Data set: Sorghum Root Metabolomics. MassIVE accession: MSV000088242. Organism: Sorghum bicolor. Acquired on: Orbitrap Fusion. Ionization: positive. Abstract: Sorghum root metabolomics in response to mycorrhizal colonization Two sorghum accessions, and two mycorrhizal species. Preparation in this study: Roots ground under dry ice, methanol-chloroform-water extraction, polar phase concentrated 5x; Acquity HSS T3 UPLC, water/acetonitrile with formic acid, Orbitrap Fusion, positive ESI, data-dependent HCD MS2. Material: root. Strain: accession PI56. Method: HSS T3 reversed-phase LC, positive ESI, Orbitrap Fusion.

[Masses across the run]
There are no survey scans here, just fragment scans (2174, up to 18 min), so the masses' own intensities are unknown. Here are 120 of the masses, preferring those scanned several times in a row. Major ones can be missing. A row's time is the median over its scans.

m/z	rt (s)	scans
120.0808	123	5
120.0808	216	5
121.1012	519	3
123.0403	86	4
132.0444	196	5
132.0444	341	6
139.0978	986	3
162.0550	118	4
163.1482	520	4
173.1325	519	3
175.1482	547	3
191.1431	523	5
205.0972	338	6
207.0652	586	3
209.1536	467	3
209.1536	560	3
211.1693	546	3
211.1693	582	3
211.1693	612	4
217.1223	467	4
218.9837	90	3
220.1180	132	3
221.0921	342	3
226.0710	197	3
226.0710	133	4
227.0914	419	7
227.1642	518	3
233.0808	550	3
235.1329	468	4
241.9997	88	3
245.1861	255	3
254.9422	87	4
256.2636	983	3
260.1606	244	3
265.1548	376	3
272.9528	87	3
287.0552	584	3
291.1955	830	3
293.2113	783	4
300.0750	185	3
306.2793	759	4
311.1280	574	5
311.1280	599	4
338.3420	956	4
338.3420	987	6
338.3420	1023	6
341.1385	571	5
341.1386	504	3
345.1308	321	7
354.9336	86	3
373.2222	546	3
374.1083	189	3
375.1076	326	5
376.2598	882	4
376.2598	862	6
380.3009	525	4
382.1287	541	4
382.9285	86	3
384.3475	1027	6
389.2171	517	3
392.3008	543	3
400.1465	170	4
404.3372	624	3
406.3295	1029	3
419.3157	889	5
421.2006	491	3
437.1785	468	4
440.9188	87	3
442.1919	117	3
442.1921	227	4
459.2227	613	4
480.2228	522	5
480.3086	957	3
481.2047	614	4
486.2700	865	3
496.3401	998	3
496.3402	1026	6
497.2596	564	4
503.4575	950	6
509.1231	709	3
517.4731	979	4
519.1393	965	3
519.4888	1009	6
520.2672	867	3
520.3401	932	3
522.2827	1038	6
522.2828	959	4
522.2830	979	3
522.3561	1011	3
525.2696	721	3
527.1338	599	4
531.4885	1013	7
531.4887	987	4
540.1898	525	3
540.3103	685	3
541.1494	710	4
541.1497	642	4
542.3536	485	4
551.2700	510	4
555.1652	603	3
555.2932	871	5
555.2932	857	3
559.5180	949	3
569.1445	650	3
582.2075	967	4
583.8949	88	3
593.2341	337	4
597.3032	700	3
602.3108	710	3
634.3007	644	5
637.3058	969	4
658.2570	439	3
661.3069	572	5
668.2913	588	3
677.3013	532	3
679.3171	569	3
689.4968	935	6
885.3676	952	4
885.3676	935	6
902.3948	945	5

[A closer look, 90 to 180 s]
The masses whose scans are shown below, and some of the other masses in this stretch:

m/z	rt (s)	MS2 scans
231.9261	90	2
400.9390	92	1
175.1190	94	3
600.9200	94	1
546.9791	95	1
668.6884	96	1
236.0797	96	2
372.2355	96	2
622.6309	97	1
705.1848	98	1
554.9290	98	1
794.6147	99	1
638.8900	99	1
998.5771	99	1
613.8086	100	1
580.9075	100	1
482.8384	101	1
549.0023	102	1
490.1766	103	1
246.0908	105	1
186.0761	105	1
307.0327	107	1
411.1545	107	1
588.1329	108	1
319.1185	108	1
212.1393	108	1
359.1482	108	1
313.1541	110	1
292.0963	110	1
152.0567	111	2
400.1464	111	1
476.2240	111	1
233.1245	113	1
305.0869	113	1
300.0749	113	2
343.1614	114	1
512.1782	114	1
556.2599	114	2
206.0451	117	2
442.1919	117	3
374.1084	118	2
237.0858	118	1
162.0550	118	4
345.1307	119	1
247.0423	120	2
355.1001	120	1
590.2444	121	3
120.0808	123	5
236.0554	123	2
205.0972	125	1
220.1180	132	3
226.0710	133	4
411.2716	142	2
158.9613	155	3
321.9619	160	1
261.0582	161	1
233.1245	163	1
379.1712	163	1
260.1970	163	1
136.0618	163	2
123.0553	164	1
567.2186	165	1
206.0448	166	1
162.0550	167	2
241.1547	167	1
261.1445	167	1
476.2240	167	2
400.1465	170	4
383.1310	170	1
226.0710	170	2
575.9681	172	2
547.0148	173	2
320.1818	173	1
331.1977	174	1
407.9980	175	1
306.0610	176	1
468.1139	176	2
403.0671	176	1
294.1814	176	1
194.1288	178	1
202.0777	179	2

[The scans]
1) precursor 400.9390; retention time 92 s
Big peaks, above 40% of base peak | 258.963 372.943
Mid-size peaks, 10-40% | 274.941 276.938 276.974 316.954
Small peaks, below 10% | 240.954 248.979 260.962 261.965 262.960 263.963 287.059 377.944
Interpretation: Likely inorganic or metal-containing ion.

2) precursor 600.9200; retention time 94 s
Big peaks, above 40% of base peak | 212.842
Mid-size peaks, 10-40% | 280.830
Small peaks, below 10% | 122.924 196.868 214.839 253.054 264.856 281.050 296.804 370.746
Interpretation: Likely inorganic or metal-containing ion.

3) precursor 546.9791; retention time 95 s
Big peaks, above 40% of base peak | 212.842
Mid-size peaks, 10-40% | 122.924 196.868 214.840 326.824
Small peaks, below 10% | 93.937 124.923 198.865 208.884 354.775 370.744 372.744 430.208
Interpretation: Likely inorganic or metal-containing ion.

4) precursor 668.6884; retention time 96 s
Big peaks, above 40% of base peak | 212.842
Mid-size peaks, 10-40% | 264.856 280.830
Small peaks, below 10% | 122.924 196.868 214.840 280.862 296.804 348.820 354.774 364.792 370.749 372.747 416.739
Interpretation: Likely inorganic or metal-containing ion.

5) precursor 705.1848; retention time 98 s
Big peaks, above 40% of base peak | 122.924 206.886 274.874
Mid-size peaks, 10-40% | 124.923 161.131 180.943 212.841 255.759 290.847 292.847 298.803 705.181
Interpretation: The ion is C27H38NaO20+. This scan alone may not settle the call. Much of the strong signal is not assigned to this ion.

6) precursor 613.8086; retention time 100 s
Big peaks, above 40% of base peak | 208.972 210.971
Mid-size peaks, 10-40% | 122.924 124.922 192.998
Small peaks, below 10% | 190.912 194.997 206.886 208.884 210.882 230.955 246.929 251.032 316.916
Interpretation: Likely inorganic or metal-containing ion.

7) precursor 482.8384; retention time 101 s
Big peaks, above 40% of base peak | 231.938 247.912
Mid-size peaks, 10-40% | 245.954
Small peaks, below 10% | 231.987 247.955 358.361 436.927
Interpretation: Likely inorganic or metal-containing ion.

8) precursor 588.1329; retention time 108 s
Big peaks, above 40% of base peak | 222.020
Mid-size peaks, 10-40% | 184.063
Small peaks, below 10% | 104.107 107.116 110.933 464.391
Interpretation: Formula candidates: C19H30N3O16S+ 0.09. By mass alone: 104.107 C5H14NO+.

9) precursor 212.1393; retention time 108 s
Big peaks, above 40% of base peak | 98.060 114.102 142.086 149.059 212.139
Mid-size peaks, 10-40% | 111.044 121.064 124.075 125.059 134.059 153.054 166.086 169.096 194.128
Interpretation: The ion is C10H18N3O2+. This scan alone may not settle the call.
Peaks:
98.060 = C5H8NO+ (C5H10N2O lost)
111.044 = C6H7O2+ (C4H11N3 lost)
114.102 = C5H12N3+ (C5H6O2 lost)
121.064 = C8H9O+ (C2H9N3O lost)
124.075 = C7H10NO+ (C3H8N2O lost)
125.059 = C7H9O2+ (C3H9N3 lost)
134.059 = C8H8NO+
142.086 = C7H12NO2+ (C3H6N2 lost)
166.086 = C9H12NO2+ (CH6N2 lost)
169.096 = C8H13N2O2+ (C2H5N lost)
194.128 = C10H16N3O+ (H2O lost)
212.139 = C10H18N3O2+ precursor

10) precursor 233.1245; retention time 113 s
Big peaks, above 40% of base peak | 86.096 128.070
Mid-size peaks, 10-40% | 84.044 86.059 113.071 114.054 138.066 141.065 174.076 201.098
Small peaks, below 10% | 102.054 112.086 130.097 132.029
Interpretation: Ion C8H17N4O4+, likely [M+H]+ of C8H16N4O4; structure open.
Peaks:
84.044 = C4H6NO+ (C4H11N3O3 lost)
86.059 = C4H8NO+ (C4H9N3O3 lost)
86.096 = C5H12N+ (C3H5N3O4 lost)
102.054 = C4H8NO2+ (C4H9N3O2 lost)
112.086 = C5H10N3+ (C3H7NO4 lost)
113.071 = C5H9N2O+ (C3H8N2O3 lost)
114.054 = C5H8NO2+ (C3H9N3O2 lost)
128.070 = C6H10NO2+ (C2H7N3O2 lost)
130.097 = C5H12N3O+ (C3H5NO3 lost)
132.029 = C4H6NO4+ (C4H11N3 lost)
138.066 = C6H8N3O+
141.065 = C6H9N2O2+ (C2H8N2O2 lost)
174.076 = C7H12NO4+ (CH5N3 lost)
201.098 = C7H13N4O3+ (CH4O lost)

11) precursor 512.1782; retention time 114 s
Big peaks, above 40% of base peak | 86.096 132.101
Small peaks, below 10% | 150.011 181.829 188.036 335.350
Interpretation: By mass alone: 132.101 C6H14NO2+, 86.096 C5H12N+.

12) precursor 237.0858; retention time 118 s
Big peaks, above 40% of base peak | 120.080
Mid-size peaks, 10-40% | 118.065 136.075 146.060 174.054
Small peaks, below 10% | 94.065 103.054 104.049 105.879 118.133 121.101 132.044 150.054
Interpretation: By mass alone: 136.075 C8H10NO+, 120.080 C8H10N+, 118.065 C8H8N+, 103.054 C8H7+.

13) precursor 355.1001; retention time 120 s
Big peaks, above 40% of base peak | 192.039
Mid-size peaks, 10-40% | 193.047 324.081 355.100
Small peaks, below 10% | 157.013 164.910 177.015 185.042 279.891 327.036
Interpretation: Tentatively Leonuriside A, COc1cc(O)cc(OC)c1OC1OC(CO)C(O)C(O)C1O or a related isomer (C14H20O9, [M+Na]+).
Chance of each structure for C14H20O9 [M+Na]+:
Leonuriside A, COc1cc(O)cc(OC)c1OC1OC(CO)C(O)C(O)C1O 32%
Koaburaside, COc1cc(OC2OC(CO)C(O)C(O)C2O)cc(OC)c1O 16%
none of these 52%
Peaks:
157.013 = C6H5O5+ (C8H15NaO4 lost)
177.015 = C7H6NaO4+ (C7H14O5 lost)
185.042 = C6H10NaO5+ (C8H10O4 lost)
192.039 = C8H9NaO4+•
193.047 = C8H10NaO4+ (C6H10O5 lost)
324.081 = C13H17NaO8+•
355.100 = C14H20NaO9+ precursor

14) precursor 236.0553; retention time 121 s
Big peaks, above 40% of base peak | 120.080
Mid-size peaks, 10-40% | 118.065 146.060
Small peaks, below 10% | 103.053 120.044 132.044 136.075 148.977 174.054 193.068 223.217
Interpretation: The ion is C11H10NO5+.
Peaks:
103.053 = C8H7+ (C3H3NO5 lost)
118.065 = C8H8N+ (C3H2O5 lost)
120.080 = C8H10N+ (C3O5 lost)
136.075 = C8H10NO+ (C3O4 lost)
146.060 = C9H8NO+ (C2H2O4 lost)
174.054 = C10H8NO2+ (CH2O3 lost)

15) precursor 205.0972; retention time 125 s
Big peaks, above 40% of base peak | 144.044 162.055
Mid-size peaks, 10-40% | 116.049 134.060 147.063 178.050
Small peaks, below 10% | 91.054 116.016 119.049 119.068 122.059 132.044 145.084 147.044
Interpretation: The ion is C11H13N2O2+.
Peaks:
116.049 = C8H6N+ (C3H7NO2 lost)
119.049 = C8H7O+ (C3H6N2O lost)
122.059 = C7H8NO+ (C4H5NO lost)
132.044 = C8H6NO+ (C3H7NO lost)
134.060 = C8H8NO+ (C3H5NO lost)
144.044 = C9H6NO+ (C2H7NO lost)
147.044 = C9H7O2+ (C2H6N2 lost)
162.055 = C9H8NO2+ (C2H5N lost)

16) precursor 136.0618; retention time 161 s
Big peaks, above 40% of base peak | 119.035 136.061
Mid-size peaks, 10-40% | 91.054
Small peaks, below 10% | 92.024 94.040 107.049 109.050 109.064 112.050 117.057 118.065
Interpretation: The ion is C5H6N5+.
Peaks:
92.024 = C4H2N3+ (CH4N2 lost)
94.040 = C4H4N3+ (CH2N2 lost)
109.050 = C4H5N4+ (HCN lost)
119.035 = C5H3N4+ (NH3 lost)
136.061 = C5H6N5+ precursor

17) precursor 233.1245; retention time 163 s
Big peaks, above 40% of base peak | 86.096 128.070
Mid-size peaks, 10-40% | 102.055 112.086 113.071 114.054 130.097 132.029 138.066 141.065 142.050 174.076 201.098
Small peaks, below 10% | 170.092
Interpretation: Ion C8H17N4O4+, likely [M+H]+ of C8H16N4O4; structure open.
Peaks:
86.096 = C5H12N+ (C3H5N3O4 lost)
102.055 = C4H8NO2+ (C4H9N3O2 lost)
112.086 = C5H10N3+ (C3H7NO4 lost)
113.071 = C5H9N2O+ (C3H8N2O3 lost)
114.054 = C5H8NO2+ (C3H9N3O2 lost)
128.070 = C6H10NO2+ (C2H7N3O2 lost)
130.097 = C5H12N3O+ (C3H5NO3 lost)
132.029 = C4H6NO4+ (C4H11N3 lost)
138.066 = C6H8N3O+
141.065 = C6H9N2O2+ (C2H8N2O2 lost)
142.050 = C6H8NO3+ (C2H9N3O lost)
170.092 = C7H12N3O2+ (CH5NO2 lost)
174.076 = C7H12NO4+ (CH5N3 lost)
201.098 = C7H13N4O3+ (CH4O lost)

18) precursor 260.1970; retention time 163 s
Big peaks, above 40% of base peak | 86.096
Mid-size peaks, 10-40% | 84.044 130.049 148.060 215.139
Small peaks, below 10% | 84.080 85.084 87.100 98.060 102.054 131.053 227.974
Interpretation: Ion C12H26N3O3+, likely [M+H]+ of C12H25N3O3; structure open.
Chance of each structure for C12H25N3O3 [M+H]+:
isoleucyl-lysine, CCC(C)C(N)C(=O)NC(CCCCN)C(=O)O 17%
leucyllysine, CC(C)CC(N)C(=O)NC(CCCCN)C(=O)O 10%
H-Lys-Leu-OH, CC(C)CC(NC(=O)C(N)CCCCN)C(=O)O 4%
Lysyl-Isoleucine, CCC(C)C(NC(=O)C(N)CCCCN)C(=O)O 4%
none of these 65%
Peaks:
84.044 = C4H6NO+ (C8H20N2O2 lost)
84.080 = C5H10N+ (C7H16N2O3 lost)
86.096 = C5H12N+ (C7H14N2O3 lost)
102.054 = C4H8NO2+ (C8H18N2O lost)
130.049 = C5H8NO3+ (C7H18N2 lost)
215.139 = C10H19N2O3+ (C2H7N lost)

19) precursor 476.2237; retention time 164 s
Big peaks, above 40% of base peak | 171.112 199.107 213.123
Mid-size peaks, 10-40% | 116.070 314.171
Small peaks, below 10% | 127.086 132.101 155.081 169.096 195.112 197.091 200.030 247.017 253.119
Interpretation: Ion C20H34N3O10+, likely [M+H]+ of C20H33N3O10; structure open.
Chance of each structure for C20H33N3O10 [M+H]+:
CC(OC1OC(CO)C(O)C(O)C1O)C(N)C(=O)N1CCCC1C(=O)N1CCCC1C(=O)O (in silico) 16%
none of these 84%
Peaks:
116.070 = C5H10NO2+
127.086 = C6H11N2O+
132.101 = C6H14NO2+
155.081 = C7H11N2O2+
169.096 = C8H13N2O2+
171.112 = C8H15N2O2+
195.112 = C10H15N2O2+
197.091 = C9H13N2O3+
199.107 = C9H15N2O3+
213.123 = C10H17N2O3+
314.171 = C16H26O6+•

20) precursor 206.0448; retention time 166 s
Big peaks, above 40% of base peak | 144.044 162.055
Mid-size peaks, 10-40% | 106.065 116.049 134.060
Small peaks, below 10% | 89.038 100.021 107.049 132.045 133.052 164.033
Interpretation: Ion C10H8NO4+, likely [M+H]+ of C10H7NO4; structure open. Likely class: Quinolines and derivatives.
Peaks:
106.065 = C7H8N+ (C3O4 lost)
107.049 = C7H7O+ (C3HNO3 lost)
116.049 = C8H6N+ (C2H2O4 lost)
134.060 = C8H8NO+ (C2O3 lost)
144.044 = C9H6NO+ (CH2O3 lost)
162.055 = C9H8NO2+ (CO2 lost)

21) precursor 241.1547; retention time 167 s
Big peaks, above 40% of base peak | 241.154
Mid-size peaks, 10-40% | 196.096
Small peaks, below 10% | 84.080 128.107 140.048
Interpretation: Ion C12H21N2O3+, likely [M+H]+ of C12H20N2O3; structure open.
Peaks:
84.080 = C5H10N+ (C7H11NO3 lost)
128.107 = C7H14NO+ (C5H7NO2 lost)
196.096 = C10H14NO3+ (C2H7N lost)
241.154 = C12H21N2O3+ precursor

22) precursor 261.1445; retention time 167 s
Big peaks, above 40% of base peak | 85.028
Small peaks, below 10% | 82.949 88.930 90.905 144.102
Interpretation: Ion C11H21N2O5+, likely [M+H]+ of C11H20N2O5; structure open.
Peaks:
85.028 = C4H5O2+ (C7H16N2O3 lost)
144.102 = C7H14NO2+ (C4H7NO3 lost)

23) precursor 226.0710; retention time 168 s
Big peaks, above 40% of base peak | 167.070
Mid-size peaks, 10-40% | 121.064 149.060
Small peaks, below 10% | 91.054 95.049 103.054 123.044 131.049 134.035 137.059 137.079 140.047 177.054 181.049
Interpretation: Best ion formula, uncertain: C10H12NO5+.
Peaks:
91.054 = C7H7+ (C3H5NO5 lost)
103.054 = C8H7+ (C2H5NO5 lost)
121.064 = C8H9O+ (C2H3NO4 lost)
123.044 = C7H7O2+ (C3H5NO3 lost)
131.049 = C9H7O+ (CH5NO4 lost)
137.059 = C8H9O2+ (C2H3NO3 lost)
149.060 = C9H9O2+ (CH3NO3 lost)
167.070 = C9H11O3+ (CHNO2 lost)
181.049 = C9H9O4+ (CH3NO lost)

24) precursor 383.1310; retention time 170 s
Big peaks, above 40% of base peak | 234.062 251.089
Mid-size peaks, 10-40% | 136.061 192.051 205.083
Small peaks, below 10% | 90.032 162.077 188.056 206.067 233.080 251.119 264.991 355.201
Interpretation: Ion C14H19N6O7+, likely [M+H]+ of C14H18N6O7; structure open.
Chance of each structure for C14H18N6O7 [M+H]+:
NC(=O)CC(Nc1ncnc2c1ncn2C1OC(CO)C(O)C1O)C(=O)O (in silico) 20%
NC(CC(=O)O)C(=O)Nc1ncnc2c1ncn2C1OC(CO)C(O)C1O 5%
none of these 75%
Peaks:
136.061 = C5H6N5+
188.056 = C8H6N5O+ (C6H13NO6 lost)
192.051 = C7H6N5O2+ (C7H13NO5 lost)
205.083 = C8H9N6O+ (C6H10O6 lost)
234.062 = C9H8N5O3+ (C5H11NO4 lost)
251.089 = C9H11N6O3+ (C5H8O4 lost)

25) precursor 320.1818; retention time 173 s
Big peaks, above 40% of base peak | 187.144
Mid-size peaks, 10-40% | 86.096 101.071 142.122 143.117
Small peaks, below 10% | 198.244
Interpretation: Ion C13H26N3O6+, likely [M+H]+ of C13H25N3O6; structure open.
Chance of each structure for C13H25N3O6 [M+H]+:
Thr-Leu-Ser, CC(C)CC(NC(=O)C(N)C(C)O)C(=O)NC(CO)C(=O)O 6%
Thr-Ile-Ser, CCC(C)C(NC(=O)C(N)C(C)O)C(=O)NC(CO)C(=O)O 4%
none of these 90%
Peaks:
86.096 = C5H12N+
101.071 = C4H9N2O+
142.122 = C8H16NO+ (C5H10N2O5 lost)
143.117 = C7H15N2O+ (C6H11NO5 lost)
187.144 = C9H19N2O2+ (C4H7NO4 lost)

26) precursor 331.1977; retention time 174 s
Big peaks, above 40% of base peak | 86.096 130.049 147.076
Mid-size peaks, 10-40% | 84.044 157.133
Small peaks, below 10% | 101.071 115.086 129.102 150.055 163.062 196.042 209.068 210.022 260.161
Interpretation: Ion C14H27N4O5+, likely [M+H]+ of C14H26N4O5; structure open.
Chance of each structure for C14H26N4O5 [M+H]+:
Ala-Leu-Gln, CC(C)CC(NC(=O)C(C)N)C(=O)NC(CCC(N)=O)C(=O)O 25%
Ala-Ile-Gln, CCC(C)C(NC(=O)C(C)N)C(=O)NC(CCC(N)=O)C(=O)O 11%
none of these 64%
Peaks:
84.044 = C4H6NO+
86.096 = C5H12N+
101.071 = C4H9N2O+
130.049 = C5H8NO3+
147.076 = C5H11N2O3+ (C9H16N2O2 lost)
157.133 = C8H17N2O+ (C6H10N2O4 lost)

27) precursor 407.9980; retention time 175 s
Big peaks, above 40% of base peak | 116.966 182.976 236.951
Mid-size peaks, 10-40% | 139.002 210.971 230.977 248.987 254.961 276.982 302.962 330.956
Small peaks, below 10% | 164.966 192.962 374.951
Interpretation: Likely inorganic or metal-containing ion.

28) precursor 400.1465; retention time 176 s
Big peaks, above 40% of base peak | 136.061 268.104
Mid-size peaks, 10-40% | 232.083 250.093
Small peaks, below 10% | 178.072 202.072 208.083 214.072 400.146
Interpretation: Ion C15H22N5O8+, likely [M+H]+ of C15H21N5O8; structure open.
Chance of each structure for C15H21N5O8 [M+H]+:
OCC1OC(Nc2ncnc3c2ncn3C2OC(CO)C(O)C2O)C(O)C1O 15%
Nc1ncnc2c1ncn2C1OC(COC2OC(CO)C(O)C2O)C(O)C1O 4%
none of these 81%
Peaks:
136.061 = C5H6N5+
178.072 = C7H8N5O+
208.083 = C8H10N5O2+ (C7H12O6 lost)
232.083 = C10H10N5O2+ (C5H12O6 lost)
250.093 = C10H12N5O3+ (C5H10O5 lost)
400.146 = C15H22N5O8+ precursor

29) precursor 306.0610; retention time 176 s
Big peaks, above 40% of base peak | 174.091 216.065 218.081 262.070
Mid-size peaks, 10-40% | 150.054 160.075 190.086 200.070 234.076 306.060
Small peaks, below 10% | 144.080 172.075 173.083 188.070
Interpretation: The ion is best explained as C14H12NO7+.
Peaks:
144.080 = C10H10N+ (C4H2O7 lost)
150.054 = C8H8NO2+ (C6H4O5 lost)
160.075 = C10H10NO+ (C4H2O6 lost)
172.075 = C11H10NO+ (C3H2O6 lost)
174.091 = C11H12NO+ (C3O6 lost)
188.070 = C11H10NO2+ (C3H2O5 lost)
190.086 = C11H12NO2+ (C3O5 lost)
200.070 = C12H10NO2+ (C2H2O5 lost)
216.065 = C12H10NO3+ (C2H2O4 lost)
218.081 = C12H12NO3+ (C2O4 lost)
234.076 = C12H12NO4+ (C2O3 lost)
262.070 = C13H12NO5+ (CO2 lost)
306.060 = C14H12NO7+ precursor

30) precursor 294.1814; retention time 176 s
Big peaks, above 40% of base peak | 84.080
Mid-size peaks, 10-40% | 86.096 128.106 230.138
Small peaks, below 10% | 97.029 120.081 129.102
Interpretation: Ion C15H24N3O3+, likely [M+H]+ of C15H23N3O3; structure open.
Chance of each structure for C15H23N3O3 [M+H]+:
Lysylphenylalanine, NCCCCC(N)C(=O)NC(Cc1ccccc1)C(=O)O 45%
phenylalanyllysine, NCCCCC(NC(=O)C(N)Cc1ccccc1)C(=O)O 4%
none of these 51%
Peaks:
84.080 = C5H10N+
86.096 = C5H12N+
97.029 = C5H5O2+ (C10H19N3O lost)
120.081 = C8H10N+ (C7H14N2O3 lost)
128.106 = C7H14NO+ (C8H10N2O2 lost)
129.102 = C6H13N2O+ (C9H11NO2 lost)

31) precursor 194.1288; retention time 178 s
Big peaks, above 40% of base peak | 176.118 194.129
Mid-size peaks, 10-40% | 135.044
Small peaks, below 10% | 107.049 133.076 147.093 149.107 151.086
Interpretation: The ion is C10H16N3O+.
Peaks:
107.049 = C7H7O+ (C3H9N3 lost)
176.118 = C10H14N3+ (H2O lost)
194.129 = C10H16N3O+ precursor

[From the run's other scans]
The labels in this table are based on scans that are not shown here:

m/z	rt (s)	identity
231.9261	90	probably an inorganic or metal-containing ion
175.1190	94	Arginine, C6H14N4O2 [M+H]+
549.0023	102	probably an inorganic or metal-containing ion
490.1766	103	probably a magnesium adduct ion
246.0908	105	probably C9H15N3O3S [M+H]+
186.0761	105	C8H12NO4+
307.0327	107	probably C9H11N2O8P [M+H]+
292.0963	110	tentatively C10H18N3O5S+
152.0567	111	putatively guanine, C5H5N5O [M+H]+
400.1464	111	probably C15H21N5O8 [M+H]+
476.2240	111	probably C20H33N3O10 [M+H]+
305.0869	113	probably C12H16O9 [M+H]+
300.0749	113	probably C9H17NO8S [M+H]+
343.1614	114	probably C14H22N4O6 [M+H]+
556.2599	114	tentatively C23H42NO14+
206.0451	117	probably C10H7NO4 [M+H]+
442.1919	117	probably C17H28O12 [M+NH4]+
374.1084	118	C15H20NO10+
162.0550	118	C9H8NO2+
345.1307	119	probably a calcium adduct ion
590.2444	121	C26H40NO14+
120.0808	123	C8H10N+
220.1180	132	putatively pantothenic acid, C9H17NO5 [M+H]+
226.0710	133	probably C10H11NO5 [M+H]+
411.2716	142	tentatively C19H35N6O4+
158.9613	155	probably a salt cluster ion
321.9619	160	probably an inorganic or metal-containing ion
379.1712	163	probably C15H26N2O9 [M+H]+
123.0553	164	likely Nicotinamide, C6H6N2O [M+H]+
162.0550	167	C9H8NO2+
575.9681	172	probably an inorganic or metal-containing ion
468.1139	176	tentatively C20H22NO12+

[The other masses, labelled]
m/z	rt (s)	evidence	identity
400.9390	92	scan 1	probably an inorganic or metal-containing ion
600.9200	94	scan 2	probably an inorganic or metal-containing ion
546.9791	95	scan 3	probably an inorganic or metal-containing ion
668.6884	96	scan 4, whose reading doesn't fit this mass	unassigned
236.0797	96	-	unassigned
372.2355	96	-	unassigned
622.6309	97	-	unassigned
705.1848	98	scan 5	probably C27H38NaO20+ (the spectrum may be mixed)
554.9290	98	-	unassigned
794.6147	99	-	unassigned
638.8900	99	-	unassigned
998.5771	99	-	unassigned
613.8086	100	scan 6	probably an inorganic or metal-containing ion
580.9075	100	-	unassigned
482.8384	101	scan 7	probably an inorganic or metal-containing ion
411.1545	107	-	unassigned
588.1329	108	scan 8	unassigned
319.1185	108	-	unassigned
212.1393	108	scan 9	probably C10H18N3O2+
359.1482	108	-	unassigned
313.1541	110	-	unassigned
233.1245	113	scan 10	probably C8H16N4O4 [M+H]+
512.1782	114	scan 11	unassigned
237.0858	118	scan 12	unassigned
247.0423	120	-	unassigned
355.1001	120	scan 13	tentatively Leonuriside A or an isomer, C14H20O9 [M+Na]+
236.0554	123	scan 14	C11H10NO5+
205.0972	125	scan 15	C11H13N2O2+
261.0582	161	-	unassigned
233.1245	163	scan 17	probably C8H16N4O4 [M+H]+
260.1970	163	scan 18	probably C12H25N3O3 [M+H]+
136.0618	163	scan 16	C5H6N5+
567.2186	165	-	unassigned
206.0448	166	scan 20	probably C10H7NO4 [M+H]+
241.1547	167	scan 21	probably C12H20N2O3 [M+H]+
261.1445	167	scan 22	probably C11H20N2O5 [M+H]+
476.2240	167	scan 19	probably C20H33N3O10 [M+H]+
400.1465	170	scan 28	probably C15H21N5O8 [M+H]+
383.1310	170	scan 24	probably C14H18N6O7 [M+H]+
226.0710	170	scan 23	tentatively C10H12NO5+
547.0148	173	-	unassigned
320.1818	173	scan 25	probably C13H25N3O6 [M+H]+
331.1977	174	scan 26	probably C14H26N4O5 [M+H]+
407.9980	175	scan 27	probably an inorganic or metal-containing ion
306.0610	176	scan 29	C14H12NO7+
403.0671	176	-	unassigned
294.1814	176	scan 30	probably C15H23N3O3 [M+H]+
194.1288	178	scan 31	C10H16N3O+
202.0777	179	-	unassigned